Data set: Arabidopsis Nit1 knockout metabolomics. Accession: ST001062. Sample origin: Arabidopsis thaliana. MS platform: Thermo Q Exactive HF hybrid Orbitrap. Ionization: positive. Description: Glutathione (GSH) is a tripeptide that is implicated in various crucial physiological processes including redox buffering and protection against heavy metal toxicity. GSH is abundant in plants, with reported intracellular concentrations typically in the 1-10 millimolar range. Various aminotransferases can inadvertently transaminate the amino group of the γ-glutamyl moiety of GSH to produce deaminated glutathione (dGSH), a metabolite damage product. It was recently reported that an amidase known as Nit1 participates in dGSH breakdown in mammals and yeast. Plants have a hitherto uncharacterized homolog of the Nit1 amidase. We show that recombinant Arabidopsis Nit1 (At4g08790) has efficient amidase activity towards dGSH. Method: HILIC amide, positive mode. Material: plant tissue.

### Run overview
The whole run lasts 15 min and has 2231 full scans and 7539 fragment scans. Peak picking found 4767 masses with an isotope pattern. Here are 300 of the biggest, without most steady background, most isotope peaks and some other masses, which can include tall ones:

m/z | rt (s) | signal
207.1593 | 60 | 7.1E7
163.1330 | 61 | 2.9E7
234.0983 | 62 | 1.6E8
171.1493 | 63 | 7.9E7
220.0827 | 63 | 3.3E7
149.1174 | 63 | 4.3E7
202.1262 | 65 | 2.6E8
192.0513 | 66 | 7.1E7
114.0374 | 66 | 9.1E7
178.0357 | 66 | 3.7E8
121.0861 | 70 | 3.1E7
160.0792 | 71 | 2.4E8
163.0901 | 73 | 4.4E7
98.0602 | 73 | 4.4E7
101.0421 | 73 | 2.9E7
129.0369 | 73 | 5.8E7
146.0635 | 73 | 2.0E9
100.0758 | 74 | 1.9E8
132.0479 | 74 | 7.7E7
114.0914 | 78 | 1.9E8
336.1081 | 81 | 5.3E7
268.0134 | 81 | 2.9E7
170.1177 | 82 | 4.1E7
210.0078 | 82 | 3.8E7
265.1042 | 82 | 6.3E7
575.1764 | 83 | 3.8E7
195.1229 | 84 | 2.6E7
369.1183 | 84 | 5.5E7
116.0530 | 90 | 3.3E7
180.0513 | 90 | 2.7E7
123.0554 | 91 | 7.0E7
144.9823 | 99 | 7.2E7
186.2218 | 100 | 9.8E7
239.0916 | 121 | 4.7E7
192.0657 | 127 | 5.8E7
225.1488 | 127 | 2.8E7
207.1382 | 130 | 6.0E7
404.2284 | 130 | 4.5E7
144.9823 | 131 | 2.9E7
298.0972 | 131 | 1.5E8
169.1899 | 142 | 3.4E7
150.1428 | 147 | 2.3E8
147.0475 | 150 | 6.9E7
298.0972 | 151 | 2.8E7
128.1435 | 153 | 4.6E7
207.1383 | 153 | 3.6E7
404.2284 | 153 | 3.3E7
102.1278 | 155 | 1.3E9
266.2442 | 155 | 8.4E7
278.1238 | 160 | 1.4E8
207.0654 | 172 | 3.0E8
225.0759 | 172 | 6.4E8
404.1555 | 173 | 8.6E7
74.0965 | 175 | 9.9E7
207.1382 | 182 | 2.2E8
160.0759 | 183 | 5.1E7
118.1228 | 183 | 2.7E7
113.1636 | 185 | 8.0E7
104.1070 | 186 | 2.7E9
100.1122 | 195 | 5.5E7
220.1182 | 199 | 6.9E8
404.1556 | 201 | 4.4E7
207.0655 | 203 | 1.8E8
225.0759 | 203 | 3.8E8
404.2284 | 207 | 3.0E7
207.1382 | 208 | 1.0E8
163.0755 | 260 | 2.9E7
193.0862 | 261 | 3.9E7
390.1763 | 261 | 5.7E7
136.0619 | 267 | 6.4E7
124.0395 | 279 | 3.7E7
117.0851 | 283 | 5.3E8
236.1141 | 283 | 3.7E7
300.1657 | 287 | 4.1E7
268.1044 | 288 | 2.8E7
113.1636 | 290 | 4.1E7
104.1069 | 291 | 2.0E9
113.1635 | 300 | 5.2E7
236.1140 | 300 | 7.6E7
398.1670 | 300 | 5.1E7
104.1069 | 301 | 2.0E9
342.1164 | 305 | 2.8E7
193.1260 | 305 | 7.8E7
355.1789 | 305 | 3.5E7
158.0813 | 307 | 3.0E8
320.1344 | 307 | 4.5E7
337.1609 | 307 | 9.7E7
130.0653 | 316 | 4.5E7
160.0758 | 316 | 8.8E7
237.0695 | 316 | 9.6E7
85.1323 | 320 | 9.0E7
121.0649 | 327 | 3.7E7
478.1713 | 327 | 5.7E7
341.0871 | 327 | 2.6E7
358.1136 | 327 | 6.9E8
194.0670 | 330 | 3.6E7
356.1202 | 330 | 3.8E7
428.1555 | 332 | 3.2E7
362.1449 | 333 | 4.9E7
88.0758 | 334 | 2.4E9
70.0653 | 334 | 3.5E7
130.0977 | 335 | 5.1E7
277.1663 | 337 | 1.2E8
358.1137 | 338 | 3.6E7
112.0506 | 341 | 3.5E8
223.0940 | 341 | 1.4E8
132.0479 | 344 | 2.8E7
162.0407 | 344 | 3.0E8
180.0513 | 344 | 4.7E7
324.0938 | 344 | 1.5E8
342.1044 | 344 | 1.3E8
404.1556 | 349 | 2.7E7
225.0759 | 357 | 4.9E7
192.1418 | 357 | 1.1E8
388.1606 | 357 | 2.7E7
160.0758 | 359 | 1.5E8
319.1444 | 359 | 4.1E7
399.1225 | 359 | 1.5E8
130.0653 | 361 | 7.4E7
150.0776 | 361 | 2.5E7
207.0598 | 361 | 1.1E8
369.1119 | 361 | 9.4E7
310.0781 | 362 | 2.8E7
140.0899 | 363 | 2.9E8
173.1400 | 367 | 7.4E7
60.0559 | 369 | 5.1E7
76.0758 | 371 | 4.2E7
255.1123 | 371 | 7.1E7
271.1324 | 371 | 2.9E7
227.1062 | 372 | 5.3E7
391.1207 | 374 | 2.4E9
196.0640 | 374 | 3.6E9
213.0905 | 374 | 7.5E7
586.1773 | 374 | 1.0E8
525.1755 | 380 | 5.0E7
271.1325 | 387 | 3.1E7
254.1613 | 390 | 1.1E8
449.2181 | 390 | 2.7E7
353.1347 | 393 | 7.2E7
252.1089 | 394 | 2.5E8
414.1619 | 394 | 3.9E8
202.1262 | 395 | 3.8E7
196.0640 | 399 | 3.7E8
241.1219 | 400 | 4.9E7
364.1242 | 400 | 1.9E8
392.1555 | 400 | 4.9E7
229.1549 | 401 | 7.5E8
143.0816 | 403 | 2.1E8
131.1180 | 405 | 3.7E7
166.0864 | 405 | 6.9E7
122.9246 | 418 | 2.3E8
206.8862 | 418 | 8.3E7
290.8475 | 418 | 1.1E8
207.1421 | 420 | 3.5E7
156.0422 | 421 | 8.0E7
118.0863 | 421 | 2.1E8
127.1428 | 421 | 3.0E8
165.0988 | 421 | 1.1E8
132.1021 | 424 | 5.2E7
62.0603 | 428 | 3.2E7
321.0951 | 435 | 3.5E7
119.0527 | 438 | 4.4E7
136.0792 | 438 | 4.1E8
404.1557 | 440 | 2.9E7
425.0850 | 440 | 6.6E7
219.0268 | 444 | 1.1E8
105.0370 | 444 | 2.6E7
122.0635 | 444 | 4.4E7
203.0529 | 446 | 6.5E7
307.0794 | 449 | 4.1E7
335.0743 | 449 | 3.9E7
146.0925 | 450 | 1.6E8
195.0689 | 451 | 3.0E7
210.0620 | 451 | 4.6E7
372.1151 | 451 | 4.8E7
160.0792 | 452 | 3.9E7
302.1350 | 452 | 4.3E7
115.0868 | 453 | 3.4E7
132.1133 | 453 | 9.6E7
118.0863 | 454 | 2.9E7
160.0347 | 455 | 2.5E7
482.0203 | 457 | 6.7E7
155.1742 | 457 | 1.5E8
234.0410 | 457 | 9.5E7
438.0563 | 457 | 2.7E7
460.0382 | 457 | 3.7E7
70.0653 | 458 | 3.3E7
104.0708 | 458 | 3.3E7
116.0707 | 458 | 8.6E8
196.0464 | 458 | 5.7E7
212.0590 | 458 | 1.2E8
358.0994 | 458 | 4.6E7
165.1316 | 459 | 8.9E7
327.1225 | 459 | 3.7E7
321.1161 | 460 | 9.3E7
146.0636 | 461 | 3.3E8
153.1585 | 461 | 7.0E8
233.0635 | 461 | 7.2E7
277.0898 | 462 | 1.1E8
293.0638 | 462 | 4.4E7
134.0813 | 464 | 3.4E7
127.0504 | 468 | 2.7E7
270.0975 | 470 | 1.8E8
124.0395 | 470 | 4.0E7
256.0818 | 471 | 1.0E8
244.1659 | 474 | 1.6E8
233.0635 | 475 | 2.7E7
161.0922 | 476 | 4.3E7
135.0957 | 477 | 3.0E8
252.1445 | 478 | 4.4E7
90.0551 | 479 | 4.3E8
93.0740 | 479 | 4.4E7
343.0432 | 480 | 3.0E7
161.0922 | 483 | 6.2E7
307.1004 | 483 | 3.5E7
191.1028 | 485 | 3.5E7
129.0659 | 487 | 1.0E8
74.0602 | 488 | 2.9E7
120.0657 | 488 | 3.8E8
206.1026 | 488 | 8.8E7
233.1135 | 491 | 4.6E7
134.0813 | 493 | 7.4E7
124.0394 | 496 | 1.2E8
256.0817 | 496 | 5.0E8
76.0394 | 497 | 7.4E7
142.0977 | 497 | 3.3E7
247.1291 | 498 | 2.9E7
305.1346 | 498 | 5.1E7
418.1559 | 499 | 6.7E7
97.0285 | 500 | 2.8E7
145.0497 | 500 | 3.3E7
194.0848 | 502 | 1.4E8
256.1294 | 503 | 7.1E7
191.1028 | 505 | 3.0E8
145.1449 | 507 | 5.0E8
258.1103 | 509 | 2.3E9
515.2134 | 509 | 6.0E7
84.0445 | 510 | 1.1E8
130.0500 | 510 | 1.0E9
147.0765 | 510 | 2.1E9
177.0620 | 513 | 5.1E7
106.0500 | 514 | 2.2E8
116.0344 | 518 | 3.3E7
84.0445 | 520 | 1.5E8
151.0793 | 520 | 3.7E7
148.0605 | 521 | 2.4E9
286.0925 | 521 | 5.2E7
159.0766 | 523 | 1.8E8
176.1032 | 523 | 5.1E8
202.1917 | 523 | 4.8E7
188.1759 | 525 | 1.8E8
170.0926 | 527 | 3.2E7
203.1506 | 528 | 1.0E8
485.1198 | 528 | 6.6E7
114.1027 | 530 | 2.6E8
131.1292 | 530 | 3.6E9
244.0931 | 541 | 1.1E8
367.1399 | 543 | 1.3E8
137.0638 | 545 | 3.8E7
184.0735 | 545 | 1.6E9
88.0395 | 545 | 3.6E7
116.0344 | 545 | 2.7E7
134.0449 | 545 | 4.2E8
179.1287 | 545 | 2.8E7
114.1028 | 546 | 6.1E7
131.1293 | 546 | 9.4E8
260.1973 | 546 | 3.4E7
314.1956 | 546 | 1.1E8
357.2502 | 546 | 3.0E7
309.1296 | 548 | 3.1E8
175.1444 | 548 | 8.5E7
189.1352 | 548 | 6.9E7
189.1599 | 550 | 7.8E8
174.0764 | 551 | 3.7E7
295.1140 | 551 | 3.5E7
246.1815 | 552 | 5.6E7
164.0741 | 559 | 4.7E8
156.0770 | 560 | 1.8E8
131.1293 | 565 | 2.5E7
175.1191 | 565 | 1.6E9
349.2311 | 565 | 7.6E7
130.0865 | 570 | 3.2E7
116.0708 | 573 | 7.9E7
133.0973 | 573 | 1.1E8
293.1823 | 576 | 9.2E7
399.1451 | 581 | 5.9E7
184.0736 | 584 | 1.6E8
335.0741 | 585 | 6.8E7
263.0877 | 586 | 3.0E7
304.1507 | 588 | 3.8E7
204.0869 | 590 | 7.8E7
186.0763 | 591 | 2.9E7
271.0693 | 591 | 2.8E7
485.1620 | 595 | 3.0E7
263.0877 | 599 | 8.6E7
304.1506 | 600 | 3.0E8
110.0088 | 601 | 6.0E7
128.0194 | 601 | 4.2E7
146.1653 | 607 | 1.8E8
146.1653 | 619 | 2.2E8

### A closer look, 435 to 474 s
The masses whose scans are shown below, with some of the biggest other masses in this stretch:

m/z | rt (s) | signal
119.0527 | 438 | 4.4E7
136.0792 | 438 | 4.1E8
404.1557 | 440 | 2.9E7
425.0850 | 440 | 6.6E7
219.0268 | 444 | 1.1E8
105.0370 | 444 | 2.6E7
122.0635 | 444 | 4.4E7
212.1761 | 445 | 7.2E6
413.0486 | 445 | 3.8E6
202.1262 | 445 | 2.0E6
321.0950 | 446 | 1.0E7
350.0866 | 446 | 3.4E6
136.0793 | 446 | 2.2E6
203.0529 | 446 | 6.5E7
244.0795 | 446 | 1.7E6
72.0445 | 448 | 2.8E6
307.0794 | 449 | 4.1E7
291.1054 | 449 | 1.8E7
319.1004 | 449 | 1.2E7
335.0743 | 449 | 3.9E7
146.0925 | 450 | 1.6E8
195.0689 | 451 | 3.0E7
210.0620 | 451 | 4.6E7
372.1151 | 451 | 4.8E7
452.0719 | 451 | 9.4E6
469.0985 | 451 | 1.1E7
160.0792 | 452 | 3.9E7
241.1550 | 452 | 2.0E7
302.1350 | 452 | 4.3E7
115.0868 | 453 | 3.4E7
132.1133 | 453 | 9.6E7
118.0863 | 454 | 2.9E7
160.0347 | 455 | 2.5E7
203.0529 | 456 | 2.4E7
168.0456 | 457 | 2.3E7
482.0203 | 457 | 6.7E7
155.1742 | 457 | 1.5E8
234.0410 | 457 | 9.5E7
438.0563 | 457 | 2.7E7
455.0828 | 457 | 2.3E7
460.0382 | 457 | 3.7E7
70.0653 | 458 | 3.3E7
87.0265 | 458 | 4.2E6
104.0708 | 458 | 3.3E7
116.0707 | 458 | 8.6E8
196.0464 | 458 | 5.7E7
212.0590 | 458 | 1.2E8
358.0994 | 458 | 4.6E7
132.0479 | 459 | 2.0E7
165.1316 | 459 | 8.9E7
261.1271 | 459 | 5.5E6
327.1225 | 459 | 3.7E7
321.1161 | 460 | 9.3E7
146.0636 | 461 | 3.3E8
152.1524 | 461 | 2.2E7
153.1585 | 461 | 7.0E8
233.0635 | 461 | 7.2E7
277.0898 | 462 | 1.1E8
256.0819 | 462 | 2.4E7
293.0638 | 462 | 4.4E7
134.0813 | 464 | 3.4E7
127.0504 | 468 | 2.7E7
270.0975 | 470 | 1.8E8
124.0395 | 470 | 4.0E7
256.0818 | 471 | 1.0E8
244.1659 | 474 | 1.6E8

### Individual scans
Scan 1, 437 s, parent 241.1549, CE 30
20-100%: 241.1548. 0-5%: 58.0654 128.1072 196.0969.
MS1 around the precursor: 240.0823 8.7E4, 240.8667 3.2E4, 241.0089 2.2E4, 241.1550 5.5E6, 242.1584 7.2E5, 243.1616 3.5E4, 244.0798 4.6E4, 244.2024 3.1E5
Composition C12H21N2O3+; not identified further.
Peaks:
  58.0654 C3H8N+
  128.1072 C7H14NO+
  196.0969 C10H14NO3+ (loss of C2H7N)
  241.1548 C12H21N2O3+ precursor

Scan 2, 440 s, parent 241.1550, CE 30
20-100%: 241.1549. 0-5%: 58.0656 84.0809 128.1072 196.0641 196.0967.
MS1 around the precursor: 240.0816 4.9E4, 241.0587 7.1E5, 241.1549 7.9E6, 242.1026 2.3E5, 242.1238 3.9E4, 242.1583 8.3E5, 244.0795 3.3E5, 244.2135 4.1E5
Composition C12H21N2O3+; not identified further.
Peaks:
  58.0656 C3H8N+
  84.0809 C5H10N+
  128.1072 C7H14NO+
  196.0967 C10H14NO3+ (loss of C2H7N)
  241.1549 C12H21N2O3+ precursor

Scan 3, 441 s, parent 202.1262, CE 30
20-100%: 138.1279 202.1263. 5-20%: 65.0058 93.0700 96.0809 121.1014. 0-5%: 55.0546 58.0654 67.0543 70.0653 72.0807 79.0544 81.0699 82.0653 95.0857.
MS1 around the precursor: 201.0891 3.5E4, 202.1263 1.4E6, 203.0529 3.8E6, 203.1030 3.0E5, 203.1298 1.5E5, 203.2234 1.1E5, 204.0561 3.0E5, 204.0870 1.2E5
[M+H]+ of 9-methanesulfinylnonanenitrile (C10H19NOS); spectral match. CS(=O)CCCCCCCCC#N.
Peaks:
  79.0544 C6H7+
  81.0699 C6H9+
  82.0653 C5H8N+ (piece *CCCCC#N)
  93.0700 C7H9+
  95.0857 C7H11+
  96.0809 C6H10N+ (piece *CCCCCC#N)
  121.1014 C9H13+
  138.1279 C9H16N+ (piece *CCCCCCCCC#N)
  202.1263 C10H20NOS+ precursor

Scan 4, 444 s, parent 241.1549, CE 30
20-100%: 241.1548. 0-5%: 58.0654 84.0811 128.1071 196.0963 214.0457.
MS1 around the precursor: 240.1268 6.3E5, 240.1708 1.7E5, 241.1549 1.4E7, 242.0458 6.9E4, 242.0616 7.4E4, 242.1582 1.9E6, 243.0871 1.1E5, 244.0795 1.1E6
Composition C12H21N2O3+; not identified further.
Peaks:
  58.0654 C3H8N+
  84.0811 C5H10N+
  128.1071 C7H14NO+
  196.0963 C10H14NO3+ (loss of C2H7N)
  241.1548 C12H21N2O3+ precursor

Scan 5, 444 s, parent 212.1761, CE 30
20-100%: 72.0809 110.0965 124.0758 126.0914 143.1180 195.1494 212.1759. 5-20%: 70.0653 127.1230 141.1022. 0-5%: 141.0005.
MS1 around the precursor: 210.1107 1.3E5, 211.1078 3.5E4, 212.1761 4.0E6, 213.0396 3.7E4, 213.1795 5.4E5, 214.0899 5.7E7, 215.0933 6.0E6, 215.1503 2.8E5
Ion C11H22N3O+, likely [M+H]+ of C11H21N3O; structure open.
Peaks:
  70.0653 C4H8N+
  72.0809 C4H10N+
  110.0965 C7H12N+
  124.0758 C7H10NO+ (loss of C4H12N2)
  126.0914 C7H12NO+ (loss of C4H10N2)
  127.1230 C7H15N2+ (loss of C4H7NO)
  141.1022 C7H13N2O+ (loss of C4H9N)
  143.1180 C7H15N2O+ (loss of C4H7N)
  195.1494 C11H19N2O+ (loss of NH3)
  212.1759 C11H22N3O+ precursor
Possible structures for C11H21N3O [M+H]+ (probability):
  C#CCC(=O)NCCCNCCCCN (in silico) (0.14)
  none of these (0.86)

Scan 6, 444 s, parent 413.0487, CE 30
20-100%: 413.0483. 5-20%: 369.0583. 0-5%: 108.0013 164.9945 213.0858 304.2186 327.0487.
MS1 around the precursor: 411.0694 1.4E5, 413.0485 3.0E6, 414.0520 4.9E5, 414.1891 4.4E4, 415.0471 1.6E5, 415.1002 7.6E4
Ion C15H18KO11+, likely [M+K]+ of C15H18O11; structure open. This ion alone may not settle the call.
Peaks:
  164.9945 C6H6KO3+
  327.0487 C12H16KO8+ (loss of C3H2O3)
  369.0583 C14H18KO9+ (loss of CO2)
  413.0483 C15H18KO11+ precursor

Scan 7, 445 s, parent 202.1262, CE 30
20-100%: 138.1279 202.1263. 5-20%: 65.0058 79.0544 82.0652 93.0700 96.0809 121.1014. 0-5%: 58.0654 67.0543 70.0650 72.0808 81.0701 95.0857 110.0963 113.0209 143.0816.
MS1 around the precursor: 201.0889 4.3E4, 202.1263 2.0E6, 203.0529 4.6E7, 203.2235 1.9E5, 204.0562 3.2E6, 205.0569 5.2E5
Tentative: 9-methanesulfinylnonanenitrile (C10H19NOS, [M+H]+), CS(=O)CCCCCCCCC#N, or a close isomer.
Peaks:
  79.0544 C6H7+
  81.0701 C6H9+
  82.0652 C5H8N+
  93.0700 C7H9+
  95.0857 C7H11+
  96.0809 C6H10N+
  121.1014 C9H13+
  138.1279 C9H16N+ (loss of CH4OS)
  202.1263 C10H20NOS+ precursor

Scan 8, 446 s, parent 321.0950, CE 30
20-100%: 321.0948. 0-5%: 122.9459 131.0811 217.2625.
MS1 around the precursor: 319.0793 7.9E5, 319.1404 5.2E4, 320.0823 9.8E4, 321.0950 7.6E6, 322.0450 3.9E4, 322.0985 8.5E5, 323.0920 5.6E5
Tentative composition C11H22KO8+. This ion alone may not settle the call.

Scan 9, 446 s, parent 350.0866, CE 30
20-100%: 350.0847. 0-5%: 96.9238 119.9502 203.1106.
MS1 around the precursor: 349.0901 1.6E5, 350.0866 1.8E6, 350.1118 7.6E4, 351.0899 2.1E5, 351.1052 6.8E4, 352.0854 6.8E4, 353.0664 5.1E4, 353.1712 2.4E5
Composition C12H17KN5O5+; not identified further. This ion alone may not settle the call.

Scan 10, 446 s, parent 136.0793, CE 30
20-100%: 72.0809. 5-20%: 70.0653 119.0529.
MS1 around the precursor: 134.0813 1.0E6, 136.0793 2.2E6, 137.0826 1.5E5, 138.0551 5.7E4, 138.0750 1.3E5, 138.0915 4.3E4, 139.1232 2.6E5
Ion C5H14NOS+, likely [M+H]+ of C5H13NOS; structure open.
Peaks:
  70.0653 C4H8N+
  72.0809 C4H10N+ (loss of CH4OS)
  119.0529 C5H11OS+ (loss of NH3)
Possible structures for C5H13NOS [M+H]+ (probability):
  4-methylsulfinylbutan-1-amine, CS(=O)CCCCN (0.30)
  none of these (0.70)

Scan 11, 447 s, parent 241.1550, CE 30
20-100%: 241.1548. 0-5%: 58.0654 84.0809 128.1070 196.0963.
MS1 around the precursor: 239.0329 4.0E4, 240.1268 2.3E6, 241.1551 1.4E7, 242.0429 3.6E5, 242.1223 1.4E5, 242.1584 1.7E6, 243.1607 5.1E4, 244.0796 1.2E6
Composition C12H21N2O3+; not identified further.
Peaks:
  58.0654 C3H8N+
  84.0809 C5H10N+
  128.1070 C7H14NO+
  196.0963 C10H14NO3+ (loss of C2H7N)
  241.1548 C12H21N2O3+ precursor

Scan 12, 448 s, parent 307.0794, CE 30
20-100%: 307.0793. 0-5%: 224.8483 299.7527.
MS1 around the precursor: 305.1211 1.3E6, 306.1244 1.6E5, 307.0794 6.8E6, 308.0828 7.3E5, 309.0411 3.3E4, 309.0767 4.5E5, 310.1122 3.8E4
Composition C10H20KO8+; not identified further. This ion alone may not settle the call.

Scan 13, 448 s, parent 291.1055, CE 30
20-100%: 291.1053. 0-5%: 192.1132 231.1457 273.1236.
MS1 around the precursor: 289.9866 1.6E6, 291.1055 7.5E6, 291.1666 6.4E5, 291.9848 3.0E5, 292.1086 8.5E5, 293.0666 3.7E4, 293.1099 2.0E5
Composition C10H20NaO8+; not identified further. This ion alone may not settle the call.

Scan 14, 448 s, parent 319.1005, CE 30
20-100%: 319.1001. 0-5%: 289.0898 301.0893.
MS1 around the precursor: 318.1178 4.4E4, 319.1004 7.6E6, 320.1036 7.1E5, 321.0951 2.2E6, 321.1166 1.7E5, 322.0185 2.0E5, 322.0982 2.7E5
Tentative composition C11H20NaO9+.
Peaks:
  289.0898 C10H18NaO8+ (loss of CH2O)
  301.0893 C11H18NaO8+ (loss of H2O)
  319.1001 C11H20NaO9+ precursor

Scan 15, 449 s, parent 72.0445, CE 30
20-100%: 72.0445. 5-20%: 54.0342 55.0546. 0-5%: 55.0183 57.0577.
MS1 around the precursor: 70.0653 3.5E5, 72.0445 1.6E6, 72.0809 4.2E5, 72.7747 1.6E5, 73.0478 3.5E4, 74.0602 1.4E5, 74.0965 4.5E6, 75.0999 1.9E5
Ion C3H6NO+, likely [M+H]+ of C3H5NO; structure open.
Peaks:
  54.0342 C3H4N+ (loss of H2O)
  55.0183 C3H3O+ (loss of NH3)
  72.0445 C3H6NO+ precursor
Possible structures for C3H5NO [M+H]+ (probability):
  1-iminopropan-2-one, CC(=O)C=N (0.10)
  2-iminopropanal, CC(=N)C=O (0.07)
  3-hydroxypropanonitrile, N#CCCO (0.06)
  3-methyloxiran-2-imine, CC1OC1=N (0.05)
  none of these (0.72)

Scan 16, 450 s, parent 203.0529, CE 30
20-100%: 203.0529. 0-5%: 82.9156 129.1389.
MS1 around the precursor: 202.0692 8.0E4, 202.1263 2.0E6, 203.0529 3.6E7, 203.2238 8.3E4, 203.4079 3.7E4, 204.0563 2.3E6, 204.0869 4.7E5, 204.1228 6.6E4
Tentative composition C6H12NaO6+. This scan alone may not settle the call.

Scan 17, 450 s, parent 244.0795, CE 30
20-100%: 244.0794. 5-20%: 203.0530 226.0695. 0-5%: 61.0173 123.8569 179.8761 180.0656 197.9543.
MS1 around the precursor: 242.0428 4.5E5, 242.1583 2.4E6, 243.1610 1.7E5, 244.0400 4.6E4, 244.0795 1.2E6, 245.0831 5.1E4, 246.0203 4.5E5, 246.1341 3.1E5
Composition C8H15NNaO6+; not identified further. This scan alone may not settle the call.
Peaks:
  203.0530 C6H12NaO6+ (loss of C2H3N)
  226.0695 C8H13NNaO5+ (loss of H2O)
  244.0794 C8H15NNaO6+ precursor
Possible structures for C8H15NO6 [M+Na]+ (probability):
  N-acetylglucosamine, CC(=O)NC1C(O)OC(CO)C(O)C1O (0.16)
  none of these (0.84)

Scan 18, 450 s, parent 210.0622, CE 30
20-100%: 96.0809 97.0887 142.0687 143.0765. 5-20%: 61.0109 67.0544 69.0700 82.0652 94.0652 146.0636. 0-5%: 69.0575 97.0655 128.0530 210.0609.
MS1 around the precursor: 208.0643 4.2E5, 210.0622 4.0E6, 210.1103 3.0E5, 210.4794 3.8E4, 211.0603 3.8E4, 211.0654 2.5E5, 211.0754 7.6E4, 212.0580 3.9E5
Ranked ion formulas (unconfirmed): C7H16NO2S2+ 0.75. Top candidate: [M+H]+ of C7H15NO2S2. Assuming C7H16NO2S2+: fragment formulas: 146.0636 C6H12NOS+, 142.0687 C7H12NS+, 128.0530 C6H10NS+, 96.0809 C6H10N+, 94.0652 C6H8N+, 82.0652 C5H8N+, 69.0700 C5H9+, 67.0544 C5H7+, 61.0109 C2H5S+.

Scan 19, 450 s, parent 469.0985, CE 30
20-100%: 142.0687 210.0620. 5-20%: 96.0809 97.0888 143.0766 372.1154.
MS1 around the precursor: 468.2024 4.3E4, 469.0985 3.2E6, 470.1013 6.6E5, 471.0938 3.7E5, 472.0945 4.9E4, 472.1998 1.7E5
Likely (Methylsulfinyl)pentyl glucosinolate, C[S+]([O-])CCCCCC(=NOS(=O)(=O)O)SC1OC(CO)C(O)C(O)C1O (C13H25NO10S3, [M+NH4]+).
Peaks:
  96.0809 C6H10N+
  142.0687 C7H12NS+
  372.1154 C13H26NO7S2+ (piece *ON=C(CCCCC[S+](C)[O-])SC1OC(CO)C(O)C(O)C1O)
Possible structures for C13H25NO10S3 [M+NH4]+ (probability):
  (Methylsulfinyl)pentyl glucosinolate, C[S+]([O-])CCCCCC(=NOS(=O)(=O)O)SC1OC(CO)C(O)C(O)C1O (0.79)
  none of these (0.21)

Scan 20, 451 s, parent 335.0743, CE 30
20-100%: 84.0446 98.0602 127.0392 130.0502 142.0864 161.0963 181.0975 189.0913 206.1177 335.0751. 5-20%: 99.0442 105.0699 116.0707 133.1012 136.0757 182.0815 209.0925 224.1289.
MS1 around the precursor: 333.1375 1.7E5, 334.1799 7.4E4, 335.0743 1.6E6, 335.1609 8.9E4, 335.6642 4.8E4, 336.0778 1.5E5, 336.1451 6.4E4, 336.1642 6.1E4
Tentative composition C11H20KO9+. This ion alone may not settle the call.

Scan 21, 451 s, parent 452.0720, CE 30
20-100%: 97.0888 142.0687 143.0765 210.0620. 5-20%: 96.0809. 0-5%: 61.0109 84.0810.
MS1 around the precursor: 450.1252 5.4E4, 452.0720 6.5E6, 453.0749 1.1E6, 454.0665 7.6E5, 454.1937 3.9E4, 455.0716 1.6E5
Comes out with scan 19, and together they fit one molecule, C13H25NO10S3, as [M+NH4]+ there and [M+H]+ here. Likely (Methylsulfinyl)pentyl glucosinolate, C[S+]([O-])CCCCCC(=NOS(=O)(=O)O)SC1OC(CO)C(O)C(O)C1O (C13H25NO10S3, [M+H]+). Likely class: Organooxygen compounds.
Peaks:
  61.0109 C2H5S+
  96.0809 C6H10N+
  142.0687 C7H12NS+
Possible structures for C13H25NO10S3 [M+H]+ (probability):
  (Methylsulfinyl)pentyl glucosinolate, C[S+]([O-])CCCCCC(=NOS(=O)(=O)O)SC1OC(CO)C(O)C(O)C1O (0.87)
  none of these (0.13)

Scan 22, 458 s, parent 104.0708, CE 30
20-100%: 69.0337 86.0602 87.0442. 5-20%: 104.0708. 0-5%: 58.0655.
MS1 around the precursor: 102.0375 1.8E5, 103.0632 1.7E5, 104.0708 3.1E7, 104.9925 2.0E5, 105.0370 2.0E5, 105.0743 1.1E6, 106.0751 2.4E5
Likely gamma-Aminobutyric acid, NCCCC(=O)O (C4H9NO2, [M+H]+).
Peaks:
  58.0655 C3H8N+ (loss of CH2O2)
  69.0337 C4H5O+ (loss of H2O + NH3)
  86.0602 C4H8NO+ (loss of H2O)
  87.0442 C4H7O2+ (loss of NH3)
  104.0708 C4H10NO2+ precursor
Possible structures for C4H9NO2 [M+H]+ (probability):
  gamma-Aminobutyric acid, NCCCC(=O)O (0.75)
  none of these (0.25)

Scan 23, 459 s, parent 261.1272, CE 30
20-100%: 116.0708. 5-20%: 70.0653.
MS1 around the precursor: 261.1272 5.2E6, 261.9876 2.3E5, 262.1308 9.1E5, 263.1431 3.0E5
Tentative composition C11H21N2O3S+. Likely class: Carboxylic acids and derivatives.
Peaks:
  70.0653 C4H8N+
  116.0708 C5H10NO2+

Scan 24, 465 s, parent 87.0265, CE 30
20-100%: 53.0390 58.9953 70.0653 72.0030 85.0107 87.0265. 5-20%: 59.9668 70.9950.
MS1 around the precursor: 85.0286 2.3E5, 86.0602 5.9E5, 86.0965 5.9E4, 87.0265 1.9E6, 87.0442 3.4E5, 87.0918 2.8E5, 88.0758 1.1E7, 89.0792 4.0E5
Losses from the precursor: C2H4 to 58.9953, H2S to 53.0390. By mass alone: 53.0390 C4H5+.

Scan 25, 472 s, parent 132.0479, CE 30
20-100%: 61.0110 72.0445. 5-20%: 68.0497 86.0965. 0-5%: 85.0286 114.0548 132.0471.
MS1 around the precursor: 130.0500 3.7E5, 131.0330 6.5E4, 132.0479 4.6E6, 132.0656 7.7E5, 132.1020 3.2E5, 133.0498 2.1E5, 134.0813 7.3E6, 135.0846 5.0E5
Ion C5H10NOS+, likely [M+H]+ of C5H9NOS; structure open.
Peaks:
  61.0110 C2H5S+ (loss of C3H5NO)
  68.0497 C4H6N+ (loss of CH4OS)
  72.0445 C3H6NO+ (loss of C2H4S)
  132.0471 C5H10NOS+ precursor
Possible structures for C5H9NOS [M+H]+ (probability):
  N-(2-sulfanylethyl)prop-2-enamide, C=CC(=O)NCCS (0.13)
  N-(methylsulfanylmethyl)prop-2-enamide, C=CC(=O)NCSC (0.09)
  none of these (0.78)

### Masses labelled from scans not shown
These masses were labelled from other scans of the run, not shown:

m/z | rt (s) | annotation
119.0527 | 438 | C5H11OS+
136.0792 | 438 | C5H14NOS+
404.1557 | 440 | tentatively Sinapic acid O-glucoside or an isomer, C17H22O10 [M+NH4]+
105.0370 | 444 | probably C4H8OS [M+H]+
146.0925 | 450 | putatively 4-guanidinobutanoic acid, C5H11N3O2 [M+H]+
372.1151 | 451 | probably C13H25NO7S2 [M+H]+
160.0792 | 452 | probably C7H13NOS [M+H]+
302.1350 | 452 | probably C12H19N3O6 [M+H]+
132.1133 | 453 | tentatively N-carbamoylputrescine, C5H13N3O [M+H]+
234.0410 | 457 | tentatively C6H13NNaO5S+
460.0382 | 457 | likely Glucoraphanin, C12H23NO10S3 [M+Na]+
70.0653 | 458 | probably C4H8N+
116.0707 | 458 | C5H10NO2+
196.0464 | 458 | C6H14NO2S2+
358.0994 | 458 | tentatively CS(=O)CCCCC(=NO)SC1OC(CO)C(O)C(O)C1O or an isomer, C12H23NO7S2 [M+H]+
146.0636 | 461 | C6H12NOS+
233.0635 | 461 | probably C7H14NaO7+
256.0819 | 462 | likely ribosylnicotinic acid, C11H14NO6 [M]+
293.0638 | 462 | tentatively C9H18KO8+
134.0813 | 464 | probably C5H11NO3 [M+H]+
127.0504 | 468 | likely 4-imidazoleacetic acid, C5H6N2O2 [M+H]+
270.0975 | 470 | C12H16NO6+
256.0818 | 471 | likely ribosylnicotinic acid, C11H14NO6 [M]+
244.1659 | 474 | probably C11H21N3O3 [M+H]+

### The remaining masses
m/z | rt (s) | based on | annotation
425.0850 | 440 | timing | probably [M+K]+ of the molecule that gives 404.1557 (tentatively Sinapic acid O-glucoside or an isomer)
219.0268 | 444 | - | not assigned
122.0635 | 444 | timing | probably [M+NH4]+ of the molecule that gives 105.0370 (C4H8OS)
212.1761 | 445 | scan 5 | probably C11H21N3O [M+H]+
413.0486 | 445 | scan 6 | probably C15H18O11 [M+K]+
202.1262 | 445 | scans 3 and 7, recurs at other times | putatively 9-methanesulfinylnonanenitrile, C10H19NOS [M+H]+ (perhaps background, or a peak's tail)
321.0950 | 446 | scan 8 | tentatively C11H22KO8+
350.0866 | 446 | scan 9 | probably C12H17KN5O5+
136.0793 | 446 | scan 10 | probably C5H13NOS [M+H]+
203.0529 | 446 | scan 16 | tentatively C6H12NaO6+
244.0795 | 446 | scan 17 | probably C8H15NNaO6+
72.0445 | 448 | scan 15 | probably C3H5NO [M+H]+
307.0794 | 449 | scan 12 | probably C10H20KO8+
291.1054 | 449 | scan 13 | probably C10H20NaO8+
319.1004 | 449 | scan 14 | tentatively C11H20NaO9+
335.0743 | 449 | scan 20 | tentatively C11H20KO9+
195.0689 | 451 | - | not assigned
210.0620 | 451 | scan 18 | not assigned
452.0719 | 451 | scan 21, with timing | probably [M+H]+ of the molecule that gives 469.0985 (likely (Methylsulfinyl)pentyl glucosinolate)
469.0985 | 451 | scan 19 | likely (Methylsulfinyl)pentyl glucosinolate, C13H25NO10S3 [M+NH4]+
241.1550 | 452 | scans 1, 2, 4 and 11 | C12H21N2O3+
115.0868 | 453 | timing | probably [M+H-NH3]+ of the molecule that gives 132.1133 (tentatively N-carbamoylputrescine)
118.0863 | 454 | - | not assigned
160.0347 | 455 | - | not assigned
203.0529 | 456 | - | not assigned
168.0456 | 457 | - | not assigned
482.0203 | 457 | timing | probably [M+2Na-H]+ of the molecule that gives 460.0382 (likely Glucoraphanin)
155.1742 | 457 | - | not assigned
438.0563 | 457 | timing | probably [M+H]+ of the molecule that gives 460.0382 (likely Glucoraphanin)
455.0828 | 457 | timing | probably [M+NH4]+ of the molecule that gives 460.0382 (likely Glucoraphanin)
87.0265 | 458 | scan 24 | not assigned
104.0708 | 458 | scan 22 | likely gamma-Aminobutyric acid, C4H9NO2 [M+H]+
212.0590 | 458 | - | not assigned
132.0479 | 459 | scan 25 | probably C5H9NOS [M+H]+
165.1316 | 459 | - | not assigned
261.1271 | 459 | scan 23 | tentatively C11H21N2O3S+
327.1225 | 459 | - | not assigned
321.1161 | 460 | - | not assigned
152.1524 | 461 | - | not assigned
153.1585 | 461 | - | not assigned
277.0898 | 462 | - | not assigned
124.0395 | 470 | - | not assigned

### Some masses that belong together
- At 440 s, 2 masses probably come from one molecule, tentatively Sinapic acid O-glucoside or an isomer (C17H22O10): 404.1557 [M+NH4]+ and 425.0850 [M+K]+.
- At 444 s, 2 masses probably come from one molecule, C4H8OS: 105.0370 [M+H]+ and 122.0635 [M+NH4]+.
- At 451 s, 2 masses probably come from one molecule, likely (Methylsulfinyl)pentyl glucosinolate (C13H25NO10S3): 469.0985 [M+NH4]+ and 452.0719 [M+H]+.
- At 453 s, 2 masses probably come from one molecule, tentatively N-carbamoylputrescine (C5H13N3O): 132.1133 [M+H]+ and 115.0868 [M+H-NH3]+.
- At 457 s, 4 masses probably come from one molecule, likely Glucoraphanin (C12H23NO10S3): 460.0382 [M+Na]+, 438.0563 [M+H]+, 455.0828 [M+NH4]+ and 482.0203 [M+2Na-H]+.